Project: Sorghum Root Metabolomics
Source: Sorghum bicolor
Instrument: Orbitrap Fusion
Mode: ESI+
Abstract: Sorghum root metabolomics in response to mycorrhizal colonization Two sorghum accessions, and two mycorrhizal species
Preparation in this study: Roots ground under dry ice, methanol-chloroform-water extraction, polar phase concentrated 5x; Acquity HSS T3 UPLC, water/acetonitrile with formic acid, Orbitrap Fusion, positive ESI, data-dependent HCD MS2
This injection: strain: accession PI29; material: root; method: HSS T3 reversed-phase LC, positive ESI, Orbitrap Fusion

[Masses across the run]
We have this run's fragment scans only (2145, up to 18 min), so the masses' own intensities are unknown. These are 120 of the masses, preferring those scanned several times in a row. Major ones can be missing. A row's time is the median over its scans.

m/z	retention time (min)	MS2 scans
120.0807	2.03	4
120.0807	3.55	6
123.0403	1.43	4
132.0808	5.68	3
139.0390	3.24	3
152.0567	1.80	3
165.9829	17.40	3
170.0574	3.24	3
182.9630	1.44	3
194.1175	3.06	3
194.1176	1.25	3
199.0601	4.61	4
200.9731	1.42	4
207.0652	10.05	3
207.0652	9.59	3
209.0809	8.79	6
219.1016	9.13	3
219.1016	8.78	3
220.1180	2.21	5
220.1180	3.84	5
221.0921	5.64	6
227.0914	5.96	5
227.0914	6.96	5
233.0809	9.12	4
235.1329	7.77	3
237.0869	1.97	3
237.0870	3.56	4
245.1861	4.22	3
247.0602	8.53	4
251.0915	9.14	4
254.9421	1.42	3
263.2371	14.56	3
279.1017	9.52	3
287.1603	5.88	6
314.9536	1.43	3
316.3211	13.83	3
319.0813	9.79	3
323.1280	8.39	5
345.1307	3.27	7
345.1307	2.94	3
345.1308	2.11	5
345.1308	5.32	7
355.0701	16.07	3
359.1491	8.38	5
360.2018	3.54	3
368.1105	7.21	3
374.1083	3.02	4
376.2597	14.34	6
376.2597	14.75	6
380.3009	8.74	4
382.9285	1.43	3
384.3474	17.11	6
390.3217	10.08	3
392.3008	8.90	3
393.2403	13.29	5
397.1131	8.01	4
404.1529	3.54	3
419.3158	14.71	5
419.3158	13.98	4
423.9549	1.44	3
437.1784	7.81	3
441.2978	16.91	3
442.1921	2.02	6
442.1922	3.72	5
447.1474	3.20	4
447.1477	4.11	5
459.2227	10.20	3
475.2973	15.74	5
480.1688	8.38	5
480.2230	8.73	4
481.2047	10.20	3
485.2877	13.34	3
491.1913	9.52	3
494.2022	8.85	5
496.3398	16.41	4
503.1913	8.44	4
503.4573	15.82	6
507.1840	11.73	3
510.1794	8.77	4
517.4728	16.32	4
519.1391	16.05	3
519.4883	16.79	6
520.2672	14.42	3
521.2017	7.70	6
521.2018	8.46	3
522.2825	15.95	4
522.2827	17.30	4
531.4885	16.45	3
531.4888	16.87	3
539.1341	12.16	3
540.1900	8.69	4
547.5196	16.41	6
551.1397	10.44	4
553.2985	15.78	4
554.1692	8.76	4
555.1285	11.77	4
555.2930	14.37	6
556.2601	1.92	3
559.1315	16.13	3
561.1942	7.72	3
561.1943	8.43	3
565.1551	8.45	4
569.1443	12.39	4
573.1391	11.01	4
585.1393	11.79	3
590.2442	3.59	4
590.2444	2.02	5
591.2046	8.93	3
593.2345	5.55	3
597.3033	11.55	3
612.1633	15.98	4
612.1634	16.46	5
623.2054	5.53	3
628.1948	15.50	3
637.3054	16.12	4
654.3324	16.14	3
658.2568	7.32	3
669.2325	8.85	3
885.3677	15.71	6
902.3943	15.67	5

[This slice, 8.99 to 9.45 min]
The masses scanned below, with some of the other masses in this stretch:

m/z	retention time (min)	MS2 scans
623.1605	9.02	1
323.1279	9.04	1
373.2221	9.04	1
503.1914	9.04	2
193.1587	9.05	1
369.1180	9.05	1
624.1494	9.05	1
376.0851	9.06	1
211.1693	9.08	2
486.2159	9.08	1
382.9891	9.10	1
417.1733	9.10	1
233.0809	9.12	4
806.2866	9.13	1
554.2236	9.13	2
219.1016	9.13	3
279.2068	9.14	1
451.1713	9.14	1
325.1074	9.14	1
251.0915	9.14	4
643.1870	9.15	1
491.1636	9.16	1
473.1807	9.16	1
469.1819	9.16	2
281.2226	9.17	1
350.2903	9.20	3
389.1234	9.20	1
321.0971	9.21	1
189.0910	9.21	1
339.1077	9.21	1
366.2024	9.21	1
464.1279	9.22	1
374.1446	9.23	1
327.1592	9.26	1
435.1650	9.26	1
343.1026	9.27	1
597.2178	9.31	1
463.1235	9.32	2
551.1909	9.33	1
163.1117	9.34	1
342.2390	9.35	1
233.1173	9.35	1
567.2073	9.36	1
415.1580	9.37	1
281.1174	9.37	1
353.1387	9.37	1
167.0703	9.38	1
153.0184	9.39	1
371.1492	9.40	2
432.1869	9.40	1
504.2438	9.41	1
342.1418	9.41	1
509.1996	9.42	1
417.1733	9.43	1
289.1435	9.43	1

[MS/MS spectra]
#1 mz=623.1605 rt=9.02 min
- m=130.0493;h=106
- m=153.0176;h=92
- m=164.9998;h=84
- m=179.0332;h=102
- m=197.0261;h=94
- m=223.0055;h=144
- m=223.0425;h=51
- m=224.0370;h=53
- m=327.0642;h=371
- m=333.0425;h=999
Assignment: The ion is C28H31O16+. A better scan would help confirm this.

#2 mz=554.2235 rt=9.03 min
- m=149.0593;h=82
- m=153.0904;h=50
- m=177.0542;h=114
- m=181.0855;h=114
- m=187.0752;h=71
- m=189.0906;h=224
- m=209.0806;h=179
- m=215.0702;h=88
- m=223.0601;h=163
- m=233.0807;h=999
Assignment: C26H36NO12+; most likely C26H32O12 as [M+NH4]+. No structure assigned. (p = 0.93).
Annotated peaks:
233.0807 C13H13O4+
223.0601 C11H11O5+
215.0702 C13H11O3+
209.0806 C11H13O4+
189.0906 C12H13O2+
187.0752 C12H11O2+
181.0855 C10H13O3+
177.0542 C10H9O3+
153.0904 C9H13O2+
149.0593 C9H9O2+

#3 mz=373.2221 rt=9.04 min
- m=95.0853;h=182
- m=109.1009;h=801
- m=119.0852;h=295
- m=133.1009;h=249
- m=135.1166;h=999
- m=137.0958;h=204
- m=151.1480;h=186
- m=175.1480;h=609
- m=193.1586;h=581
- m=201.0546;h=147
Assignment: C19H33O7+; most likely C19H32O7 as [M+H]+. No structure assigned. (p = 0.83).
Annotated peaks:
201.0546 C12H9O3+
193.1586 C13H21O+
175.1480 C13H19+
151.1480 C11H19+
137.0958 C9H13O+
135.1166 C10H15+
133.1009 C10H13+
119.0852 C9H11+
109.1009 C8H13+
95.0853 C7H11+

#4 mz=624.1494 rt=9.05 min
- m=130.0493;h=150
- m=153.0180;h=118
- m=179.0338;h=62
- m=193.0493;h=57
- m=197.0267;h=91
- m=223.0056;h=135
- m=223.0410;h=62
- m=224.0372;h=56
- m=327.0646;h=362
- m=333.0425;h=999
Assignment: The ion is C26H30N3O13S+. (p = 0.95). Likely class: Carboxylic acids and derivatives.
Annotated peaks:
333.0425 C16H13O6S+
327.0646 C21H11O4+
224.0372 C10H10NO3S+
223.0056 C10H7O4S+
197.0267 C9H9O3S+
193.0493 C10H9O4+
179.0338 C9H7O4+
153.0180 C7H5O4+
130.0493 C5H8NO3+

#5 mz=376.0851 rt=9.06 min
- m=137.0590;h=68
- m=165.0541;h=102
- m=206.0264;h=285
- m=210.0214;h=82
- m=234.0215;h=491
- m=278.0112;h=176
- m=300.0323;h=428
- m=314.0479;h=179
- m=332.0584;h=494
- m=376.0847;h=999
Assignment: Best ion formula, uncertain: C18H18NO6S+. (p = 0.51).
Annotated peaks:
376.0847 C18H18NO6S+ (precursor)
332.0584 C16H14NO5S+
314.0479 C16H12NO4S+
300.0323 C15H10NO4S+
278.0112 C12H8NO5S+
234.0215 C11H8NO3S+
210.0214 C9H8NO3S+
206.0264 C10H8NO2S+
165.0541 C9H9O3+
137.0590 C8H9O2+

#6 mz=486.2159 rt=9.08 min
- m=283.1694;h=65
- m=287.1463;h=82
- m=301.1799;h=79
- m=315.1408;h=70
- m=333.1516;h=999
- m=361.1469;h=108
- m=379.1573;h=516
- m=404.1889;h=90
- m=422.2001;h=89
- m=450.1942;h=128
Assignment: Best ion formula, uncertain: C23H36NO8S+. (p = 0.51).
Annotated peaks:
450.1942 C23H32NO6S+
404.1889 C22H30NO4S+
333.1516 C19H25O3S+
287.1463 C18H23OS+

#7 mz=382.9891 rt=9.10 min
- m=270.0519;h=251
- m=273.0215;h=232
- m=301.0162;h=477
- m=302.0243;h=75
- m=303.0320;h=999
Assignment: C15H11O8S2+; most likely C15H10O8S2 as [M+H]+. No structure assigned. (p = 0.91).
Annotated peaks:
303.0320 C15H11O5S+
301.0162 C15H9O5S+
273.0215 C14H9O4S+
270.0519 C15H10O5+•

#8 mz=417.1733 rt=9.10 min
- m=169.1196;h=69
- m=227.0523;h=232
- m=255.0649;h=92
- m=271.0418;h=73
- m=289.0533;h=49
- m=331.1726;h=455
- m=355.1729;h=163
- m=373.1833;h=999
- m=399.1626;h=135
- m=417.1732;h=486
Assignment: C17H30NaO10+; most likely C17H30O10 as [M+Na]+. No structure assigned.

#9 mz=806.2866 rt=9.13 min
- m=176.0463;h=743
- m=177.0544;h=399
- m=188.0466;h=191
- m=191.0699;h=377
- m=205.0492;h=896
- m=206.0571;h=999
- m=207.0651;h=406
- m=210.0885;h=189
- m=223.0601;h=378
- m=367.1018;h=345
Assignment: Best ion formula, uncertain: C38H48NO18+. (p = 0.81).
Annotated peaks:
367.1018 C17H19O9+
223.0601 C11H11O5+
210.0885 C11H14O4+•
207.0651 C11H11O4+
206.0571 C11H10O4+•
205.0492 C11H9O4+
191.0699 C11H11O3+
188.0466 C11H8O3+•
177.0544 C10H9O3+
176.0463 C10H8O3+•

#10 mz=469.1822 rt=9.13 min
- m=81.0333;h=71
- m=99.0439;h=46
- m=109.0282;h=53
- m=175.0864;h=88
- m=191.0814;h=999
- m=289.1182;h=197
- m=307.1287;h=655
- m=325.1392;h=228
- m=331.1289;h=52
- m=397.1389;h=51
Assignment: Best ion formula, uncertain: C21H29N2O10+. (p = 0.85).
Annotated peaks:
397.1389 C21H21N2O6+
325.1392 C15H21N2O6+
307.1287 C15H19N2O5+
289.1182 C15H17N2O4+
191.0814 C10H11N2O2+
175.0864 C10H11N2O+
109.0282 C6H5O2+
99.0439 C5H7O2+
81.0333 C5H5O+

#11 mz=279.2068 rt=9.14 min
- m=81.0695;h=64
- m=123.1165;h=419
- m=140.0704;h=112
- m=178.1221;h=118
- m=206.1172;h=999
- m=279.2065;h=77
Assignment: C16H27N2O2+; most likely C16H26N2O2 as [M+H]+. No structure assigned. (p = 0.87).
Annotated peaks:
279.2065 C16H27N2O2+ (precursor)
206.1172 C12H16NO2+
178.1221 C11H16NO+
140.0704 C7H10NO2+
123.1165 C9H15+
81.0695 C6H9+

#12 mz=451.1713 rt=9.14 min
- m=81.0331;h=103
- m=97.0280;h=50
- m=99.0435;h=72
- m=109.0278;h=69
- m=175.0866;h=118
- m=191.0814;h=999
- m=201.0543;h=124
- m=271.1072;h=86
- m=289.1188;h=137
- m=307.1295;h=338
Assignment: Best ion formula, uncertain: C21H27N2O9+. This ion alone may not settle the call. (p = 0.80).
Annotated peaks:
271.1072 C15H15N2O3+
201.0543 C12H9O3+
191.0814 C10H11N2O2+
175.0866 C10H11N2O+
109.0278 C6H5O2+
99.0435 C5H7O2+
97.0280 C5H5O2+
81.0331 C5H5O+

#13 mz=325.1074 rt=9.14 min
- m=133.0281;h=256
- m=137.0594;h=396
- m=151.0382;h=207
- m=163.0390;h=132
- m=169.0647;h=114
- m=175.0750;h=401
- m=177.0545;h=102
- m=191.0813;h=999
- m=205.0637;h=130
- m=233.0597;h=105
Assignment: Best ion formula, uncertain: C19H17O5+. (p = 0.61).
Annotated peaks:
233.0597 C16H9O2+
205.0637 C15H9O+
177.0545 C10H9O3+
175.0750 C11H11O2+
169.0647 C12H9O+
163.0390 C9H7O3+
151.0382 C8H7O3+
137.0594 C8H9O2+
133.0281 C8H5O2+

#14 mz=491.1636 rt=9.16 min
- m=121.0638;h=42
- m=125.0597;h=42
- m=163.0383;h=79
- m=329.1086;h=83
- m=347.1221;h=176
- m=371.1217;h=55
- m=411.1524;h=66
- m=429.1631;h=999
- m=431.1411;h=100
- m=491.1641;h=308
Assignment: Best ion formula, uncertain: C21H28N2NaO10+. This ion alone may not settle the call. (p = 0.83).
Annotated peaks:
491.1641 C21H28N2NaO10+ (precursor)
431.1411 C19H24N2NaO8+
429.1631 C20H26N2NaO7+
411.1524 C20H24N2NaO6+
371.1217 C19H19N2O6+
347.1221 C17H19N2O6+
163.0383 C9H7O3+
125.0597 C7H9O2+
121.0638 C8H9O+

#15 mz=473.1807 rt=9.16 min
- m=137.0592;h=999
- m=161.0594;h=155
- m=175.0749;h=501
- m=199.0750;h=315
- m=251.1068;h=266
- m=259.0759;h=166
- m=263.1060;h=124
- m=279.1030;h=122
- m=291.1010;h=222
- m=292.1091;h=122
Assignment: The ion is C25H29O9+. (p = 0.99). Likely class: 2-arylbenzofuran flavonoids.
Annotated peaks:
292.1091 C19H16O3+•
291.1010 C19H15O3+
263.1060 C18H15O2+
251.1068 C17H15O2+
199.0750 C13H11O2+
175.0749 C11H11O2+
161.0594 C10H9O2+
137.0592 C8H9O2+

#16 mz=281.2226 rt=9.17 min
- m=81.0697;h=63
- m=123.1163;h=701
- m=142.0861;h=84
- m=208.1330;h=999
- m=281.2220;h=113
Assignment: C16H29N2O2+; most likely C16H28N2O2 as [M+H]+. No structure assigned. (p = 0.96).
Annotated peaks:
281.2220 C16H29N2O2+ (precursor)
208.1330 C12H18NO2+
142.0861 C7H12NO2+
123.1163 C9H15+
81.0697 C6H9+
Ranked candidates for C16H28N2O2 [M+H]+:
CC(C)C1CC(=O)N(C2CC(C)(C)NC(C)(C)C2)C1=O 23%
CCCC1CC(=O)N(C2CC(C)(C)NC(C)(C)C2)C1=O 8%
other 69%

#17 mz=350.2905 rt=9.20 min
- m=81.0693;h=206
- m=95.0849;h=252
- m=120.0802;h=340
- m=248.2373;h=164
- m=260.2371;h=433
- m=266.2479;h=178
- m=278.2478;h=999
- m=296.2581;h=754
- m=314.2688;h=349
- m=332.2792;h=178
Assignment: C18H40NO5+; most likely C18H39NO5 as [M+H]+. No structure assigned. (p = 0.85).
Annotated peaks:
332.2792 C18H38NO4+
314.2688 C18H36NO3+
296.2581 C18H34NO2+
278.2478 C18H32NO+
266.2479 C17H32NO+
260.2371 C18H30N+
248.2373 C17H30N+
120.0802 C8H10N+
95.0849 C7H11+
81.0693 C6H9+

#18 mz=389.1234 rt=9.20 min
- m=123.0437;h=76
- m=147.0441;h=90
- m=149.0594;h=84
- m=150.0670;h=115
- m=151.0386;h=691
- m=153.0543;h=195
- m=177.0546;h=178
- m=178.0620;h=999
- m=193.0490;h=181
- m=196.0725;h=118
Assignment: C20H21O8+; most likely C20H20O8 as [M+H]+. No structure assigned. (p = 0.85).
Annotated peaks:
196.0725 C10H12O4+•
193.0490 C10H9O4+
178.0620 C10H10O3+•
177.0546 C10H9O3+
153.0543 C8H9O3+
151.0386 C8H7O3+
150.0670 C9H10O2+•
149.0594 C9H9O2+
147.0441 C9H7O2+
123.0437 C7H7O2+
Ranked candidates for C20H20O8 [M+H]+:
COc1cc(C2Oc3cc(C=CC=O)cc(OC)c3OC2CO)cc(O)c1O 16%
other 84%

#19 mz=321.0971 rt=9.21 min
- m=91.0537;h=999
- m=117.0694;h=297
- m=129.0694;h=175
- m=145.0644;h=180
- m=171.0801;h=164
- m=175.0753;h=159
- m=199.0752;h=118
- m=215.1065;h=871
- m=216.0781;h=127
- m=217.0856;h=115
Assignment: Best ion formula, uncertain: C16H17O7+. (p = 0.52).
Annotated peaks:
217.0856 C13H13O3+
216.0781 C13H12O3+•
215.1065 C14H15O2+
199.0752 C13H11O2+
175.0753 C11H11O2+
171.0801 C12H11O+
145.0644 C10H9O+
129.0694 C10H9+
117.0694 C9H9+
91.0537 C7H7+

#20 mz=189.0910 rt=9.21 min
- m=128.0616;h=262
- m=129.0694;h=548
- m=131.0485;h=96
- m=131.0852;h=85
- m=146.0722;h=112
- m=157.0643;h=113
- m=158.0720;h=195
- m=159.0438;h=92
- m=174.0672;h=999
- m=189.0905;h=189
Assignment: The ion is C12H13O2+. (p = 1.00).
Annotated peaks:
189.0905 C12H13O2+ (precursor)
174.0672 C11H10O2+•
159.0438 C10H7O2+
158.0720 C11H10O+•
157.0643 C11H9O+
146.0722 C10H10O+•
131.0852 C10H11+
131.0485 C9H7O+
129.0694 C10H9+
128.0616 C10H8+•

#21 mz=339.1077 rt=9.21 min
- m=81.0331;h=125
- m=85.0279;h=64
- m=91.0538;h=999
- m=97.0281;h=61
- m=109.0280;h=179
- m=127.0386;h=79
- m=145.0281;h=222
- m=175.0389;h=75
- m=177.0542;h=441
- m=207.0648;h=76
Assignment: The ion is C16H19O8+. (p = 1.00).
Annotated peaks:
207.0648 C11H11O4+
177.0542 C10H9O3+
175.0389 C10H7O3+
145.0281 C9H5O2+
127.0386 C6H7O3+
109.0280 C6H5O2+
97.0281 C5H5O2+
91.0538 C7H7+
85.0279 C4H5O2+
81.0331 C5H5O+

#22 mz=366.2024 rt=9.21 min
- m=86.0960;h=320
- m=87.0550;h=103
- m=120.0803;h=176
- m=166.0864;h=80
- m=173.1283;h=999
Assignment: Tentatively Ser-Leu-Phe, CC(C)CC(NC(=O)C(N)CO)C(=O)NC(Cc1ccccc1)C(=O)O or a related isomer (C18H27N3O5, [M+H]+). (p = 0.53).
Annotated peaks:
173.1283 C8H17N2O2+
166.0864 C9H12NO2+
120.0803 C8H10N+
87.0550 C3H7N2O+
86.0960 C5H12N+
Ranked candidates for C18H27N3O5 [M+H]+:
Ser-Leu-Phe, CC(C)CC(NC(=O)C(N)CO)C(=O)NC(Cc1ccccc1)C(=O)O 26%
Ser-Ile-Phe, CCC(C)C(NC(=O)C(N)CO)C(=O)NC(Cc1ccccc1)C(=O)O 7%
other 67%

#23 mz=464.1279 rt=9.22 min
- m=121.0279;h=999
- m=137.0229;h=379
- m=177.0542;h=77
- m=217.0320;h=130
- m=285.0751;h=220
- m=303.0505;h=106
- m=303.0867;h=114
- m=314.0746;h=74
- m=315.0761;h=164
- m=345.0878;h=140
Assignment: Best ion formula, uncertain: C22H23O11+. The selected precursor is its M+1 isotope peak. (p = 0.78)

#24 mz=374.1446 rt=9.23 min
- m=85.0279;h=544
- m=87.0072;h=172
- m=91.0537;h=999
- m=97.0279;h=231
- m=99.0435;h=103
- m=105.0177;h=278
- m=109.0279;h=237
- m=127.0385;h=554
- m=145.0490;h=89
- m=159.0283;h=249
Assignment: Tentatively O=C(O)CC(=O)OCC1OC(OCc2ccccc2)C(O)C(O)C1O or a related isomer (C16H20O9, [M+NH4]+). (p = 0.56). Likely class: Organooxygen compounds.
Annotated peaks:
159.0283 C6H7O5+
145.0490 C6H9O4+
127.0385 C6H7O3+
109.0279 C6H5O2+
105.0177 C3H5O4+
99.0435 C5H7O2+
97.0279 C5H5O2+
91.0537 C7H7+
87.0072 C3H3O3+
85.0279 C4H5O2+

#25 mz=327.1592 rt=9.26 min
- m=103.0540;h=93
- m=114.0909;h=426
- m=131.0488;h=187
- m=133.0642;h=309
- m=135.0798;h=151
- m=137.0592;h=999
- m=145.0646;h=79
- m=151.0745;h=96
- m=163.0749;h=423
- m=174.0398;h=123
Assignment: Best ion formula, uncertain: C20H23O4+. (p = 0.80).
Annotated peaks:
163.0749 C10H11O2+
151.0745 C9H11O2+
145.0646 C10H9O+
137.0592 C8H9O2+
135.0798 C9H11O+
133.0642 C9H9O+
131.0488 C9H7O+
103.0540 C8H7+

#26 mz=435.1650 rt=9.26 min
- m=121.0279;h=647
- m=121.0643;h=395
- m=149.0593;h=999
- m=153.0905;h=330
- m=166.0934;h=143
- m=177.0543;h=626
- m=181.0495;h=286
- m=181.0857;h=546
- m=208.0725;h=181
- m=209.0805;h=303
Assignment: The ion is C22H27O9+. (p = 0.94).
Annotated peaks:
209.0805 C11H13O4+
208.0725 C11H12O4+•
181.0857 C10H13O3+
181.0495 C9H9O4+
177.0543 C10H9O3+
153.0905 C9H13O2+
149.0593 C9H9O2+
121.0643 C8H9O+
121.0279 C7H5O2+
Ranked candidates for C22H26O9 [M+H]+:
Inflatin D, COc1cc(=O)oc2c1C(OC1OC(C)C(C)c3oc(=O)cc(OC)c31)OC(C)C2C 12%
other 88%

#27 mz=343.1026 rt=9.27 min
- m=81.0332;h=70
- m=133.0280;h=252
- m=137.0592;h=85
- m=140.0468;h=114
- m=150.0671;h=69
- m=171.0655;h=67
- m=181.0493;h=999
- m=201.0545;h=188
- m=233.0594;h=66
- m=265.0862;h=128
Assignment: C15H19O9+; most likely C15H18O9 as [M+H]+. No structure assigned. (p = 0.83).
Annotated peaks:
201.0545 C12H9O3+
181.0493 C9H9O4+
171.0655 C8H11O4+
140.0468 C7H8O3+•
137.0592 C8H9O2+
133.0280 C8H5O2+
81.0332 C5H5O+

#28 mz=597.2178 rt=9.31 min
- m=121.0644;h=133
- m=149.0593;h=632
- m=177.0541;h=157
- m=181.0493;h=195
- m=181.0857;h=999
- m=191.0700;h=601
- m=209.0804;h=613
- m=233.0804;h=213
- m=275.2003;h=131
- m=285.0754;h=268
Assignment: The ion is C28H37O14+. (p = 1.00).
Annotated peaks:
285.0754 C16H13O5+
275.2003 C18H27O2+
233.0804 C13H13O4+
209.0804 C11H13O4+
191.0700 C11H11O3+
181.0857 C10H13O3+
181.0493 C9H9O4+
177.0541 C10H9O3+
149.0593 C9H9O2+
121.0644 C8H9O+

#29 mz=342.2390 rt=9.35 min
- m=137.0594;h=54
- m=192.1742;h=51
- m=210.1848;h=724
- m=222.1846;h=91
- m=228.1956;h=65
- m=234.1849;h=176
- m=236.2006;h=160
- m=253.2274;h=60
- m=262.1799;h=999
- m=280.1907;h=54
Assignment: Candidate ion formulas, none certain: C17H32N3O4+, score 0.57. Top candidate: [M+H]+ of C17H31N3O4. Assuming C17H32N3O4+: assigned product ions: 280.1907 C16H26NO3+, 262.1799 C16H24NO2+, 253.2274 C15H29N2O+, 236.2006 C15H26NO+, 234.1849 C15H24NO+, 228.1956 C13H26NO2+, 222.1846 C14H24NO+, 210.1848 C13H24NO+, 192.1742 C13H22N+, 137.0594 C8H9O2+. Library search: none.

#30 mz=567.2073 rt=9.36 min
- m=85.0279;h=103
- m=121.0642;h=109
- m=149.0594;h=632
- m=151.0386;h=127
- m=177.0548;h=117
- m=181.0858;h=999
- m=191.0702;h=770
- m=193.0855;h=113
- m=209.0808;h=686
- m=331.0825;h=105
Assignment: The ion is C27H35O13+. (p = 0.99).
Annotated peaks:
209.0808 C11H13O4+
193.0855 C11H13O3+
191.0702 C11H11O3+
181.0858 C10H13O3+
177.0548 C10H9O3+
151.0386 C8H7O3+
149.0594 C9H9O2+
121.0642 C8H9O+
85.0279 C4H5O2+

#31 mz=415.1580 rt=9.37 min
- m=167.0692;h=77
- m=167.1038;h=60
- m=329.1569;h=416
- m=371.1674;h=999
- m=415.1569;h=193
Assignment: C17H28NaO10+; most likely C17H28O10 as [M+Na]+. No structure assigned. (p = 0.97).
Annotated peaks:
415.1569 C17H28NaO10+ (precursor)
371.1674 C16H28NaO8+
329.1569 C14H26NaO7+
167.1038 C8H16NaO2+
167.0692 C9H11O3+

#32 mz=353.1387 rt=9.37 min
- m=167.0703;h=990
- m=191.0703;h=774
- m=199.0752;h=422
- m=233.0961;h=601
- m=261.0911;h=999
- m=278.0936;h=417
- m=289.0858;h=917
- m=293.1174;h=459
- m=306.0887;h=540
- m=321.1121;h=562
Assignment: The ion is C21H21O5+. (p = 1.00).
Annotated peaks:
321.1121 C20H17O4+
289.0858 C19H13O3+
278.0936 C18H14O3+•
261.0911 C18H13O2+
233.0961 C17H13O+
199.0752 C13H11O2+
191.0703 C11H11O3+
167.0703 C9H11O3+

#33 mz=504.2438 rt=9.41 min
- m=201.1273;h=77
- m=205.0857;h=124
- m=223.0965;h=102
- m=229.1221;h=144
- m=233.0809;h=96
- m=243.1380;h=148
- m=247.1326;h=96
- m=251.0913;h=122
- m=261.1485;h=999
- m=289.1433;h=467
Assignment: C23H38NO11+; most likely C23H34O11 as [M+NH4]+. No structure assigned. (p = 0.97).
Annotated peaks:
261.1485 C16H21O3+
251.0913 C13H15O5+
247.1326 C15H19O3+
243.1380 C16H19O2+
233.0809 C13H13O4+
229.1221 C15H17O2+
223.0965 C12H15O4+
205.0857 C12H13O3+
201.1273 C14H17O+

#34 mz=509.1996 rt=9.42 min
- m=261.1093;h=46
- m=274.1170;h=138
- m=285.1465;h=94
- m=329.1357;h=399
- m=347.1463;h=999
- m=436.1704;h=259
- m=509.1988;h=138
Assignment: Appears at about the same time as scan 33, and together they fit one molecule, C23H34O11, as [M+NH4]+ there and [M+Na]+ here. So this ion is probably C23H34NaO11+.
Annotated peaks:
509.1988 C23H34NaO11+ (precursor)
436.1704 C22H28O9+•
347.1463 C17H24NaO6+
329.1357 C17H22NaO5+
274.1170 C14H19NaO4+•
261.1093 C13H18NaO4+

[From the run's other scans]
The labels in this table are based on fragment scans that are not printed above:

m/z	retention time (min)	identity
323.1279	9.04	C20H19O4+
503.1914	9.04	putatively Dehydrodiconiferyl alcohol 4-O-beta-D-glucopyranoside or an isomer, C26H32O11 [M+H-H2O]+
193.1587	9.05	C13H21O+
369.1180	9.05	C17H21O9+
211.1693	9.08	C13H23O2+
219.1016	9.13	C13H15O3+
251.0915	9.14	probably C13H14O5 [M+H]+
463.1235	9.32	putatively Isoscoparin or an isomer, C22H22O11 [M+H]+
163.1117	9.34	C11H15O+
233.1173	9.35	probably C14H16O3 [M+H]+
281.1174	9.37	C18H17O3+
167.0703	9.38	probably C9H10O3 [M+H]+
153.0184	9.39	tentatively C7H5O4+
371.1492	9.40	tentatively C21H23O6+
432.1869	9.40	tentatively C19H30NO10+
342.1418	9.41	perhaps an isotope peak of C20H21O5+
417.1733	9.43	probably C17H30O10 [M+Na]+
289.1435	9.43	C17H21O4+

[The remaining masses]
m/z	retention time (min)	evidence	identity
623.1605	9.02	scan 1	probably C28H31O16+
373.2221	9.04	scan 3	probably C19H32O7 [M+H]+
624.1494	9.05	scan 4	C26H30N3O13S+
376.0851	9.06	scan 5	tentatively C18H18NO6S+
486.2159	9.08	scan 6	tentatively C23H36NO8S+
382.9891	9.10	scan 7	probably C15H10O8S2 [M+H]+
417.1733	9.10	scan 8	probably C17H30O10 [M+Na]+
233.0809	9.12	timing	probably [M+H-H2O]+ of the molecule that gives 251.0915 (C13H14O5)
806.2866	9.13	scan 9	tentatively C38H48NO18+
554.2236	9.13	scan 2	probably C26H32O12 [M+NH4]+
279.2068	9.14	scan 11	probably C16H26N2O2 [M+H]+
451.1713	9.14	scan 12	tentatively C21H27N2O9+
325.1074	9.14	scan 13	tentatively C19H17O5+
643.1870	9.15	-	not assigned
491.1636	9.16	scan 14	tentatively C21H28N2NaO10+
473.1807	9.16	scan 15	C25H29O9+
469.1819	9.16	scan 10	tentatively C21H29N2O10+
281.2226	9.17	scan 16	probably C16H28N2O2 [M+H]+
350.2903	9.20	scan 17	probably C18H39NO5 [M+H]+
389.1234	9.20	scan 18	probably C20H20O8 [M+H]+
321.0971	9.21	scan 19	tentatively C16H17O7+
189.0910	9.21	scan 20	C12H13O2+
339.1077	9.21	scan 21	C16H19O8+
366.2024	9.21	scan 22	tentatively Ser-Leu-Phe or an isomer, C18H27N3O5 [M+H]+
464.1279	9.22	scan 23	perhaps an isotope peak of C22H23O11+
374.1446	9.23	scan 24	tentatively O=C(O)CC(=O)OCC1OC(OCc2ccccc2)C(O)C(O)C1O or an isomer, C16H20O9 [M+NH4]+
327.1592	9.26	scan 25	tentatively C20H23O4+
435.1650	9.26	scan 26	C22H27O9+
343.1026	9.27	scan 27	probably C15H18O9 [M+H]+
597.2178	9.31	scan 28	C28H37O14+
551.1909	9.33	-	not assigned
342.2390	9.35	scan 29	not assigned
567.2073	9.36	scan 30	C27H35O13+
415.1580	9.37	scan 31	probably C17H28O10 [M+Na]+
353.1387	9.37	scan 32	C21H21O5+
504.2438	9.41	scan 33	probably C23H34O11 [M+NH4]+
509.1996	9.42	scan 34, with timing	probably [M+Na]+ of the molecule that gives 504.2438 (C23H34O11)

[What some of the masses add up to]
- At 9.14 min, 2 masses probably come from one molecule, C13H14O5: 251.0915 [M+H]+ and 233.0809 [M+H-H2O]+.
- At 9.41 min, 2 masses probably come from one molecule, C23H34O11: 504.2438 [M+NH4]+ and 509.1996 [M+Na]+.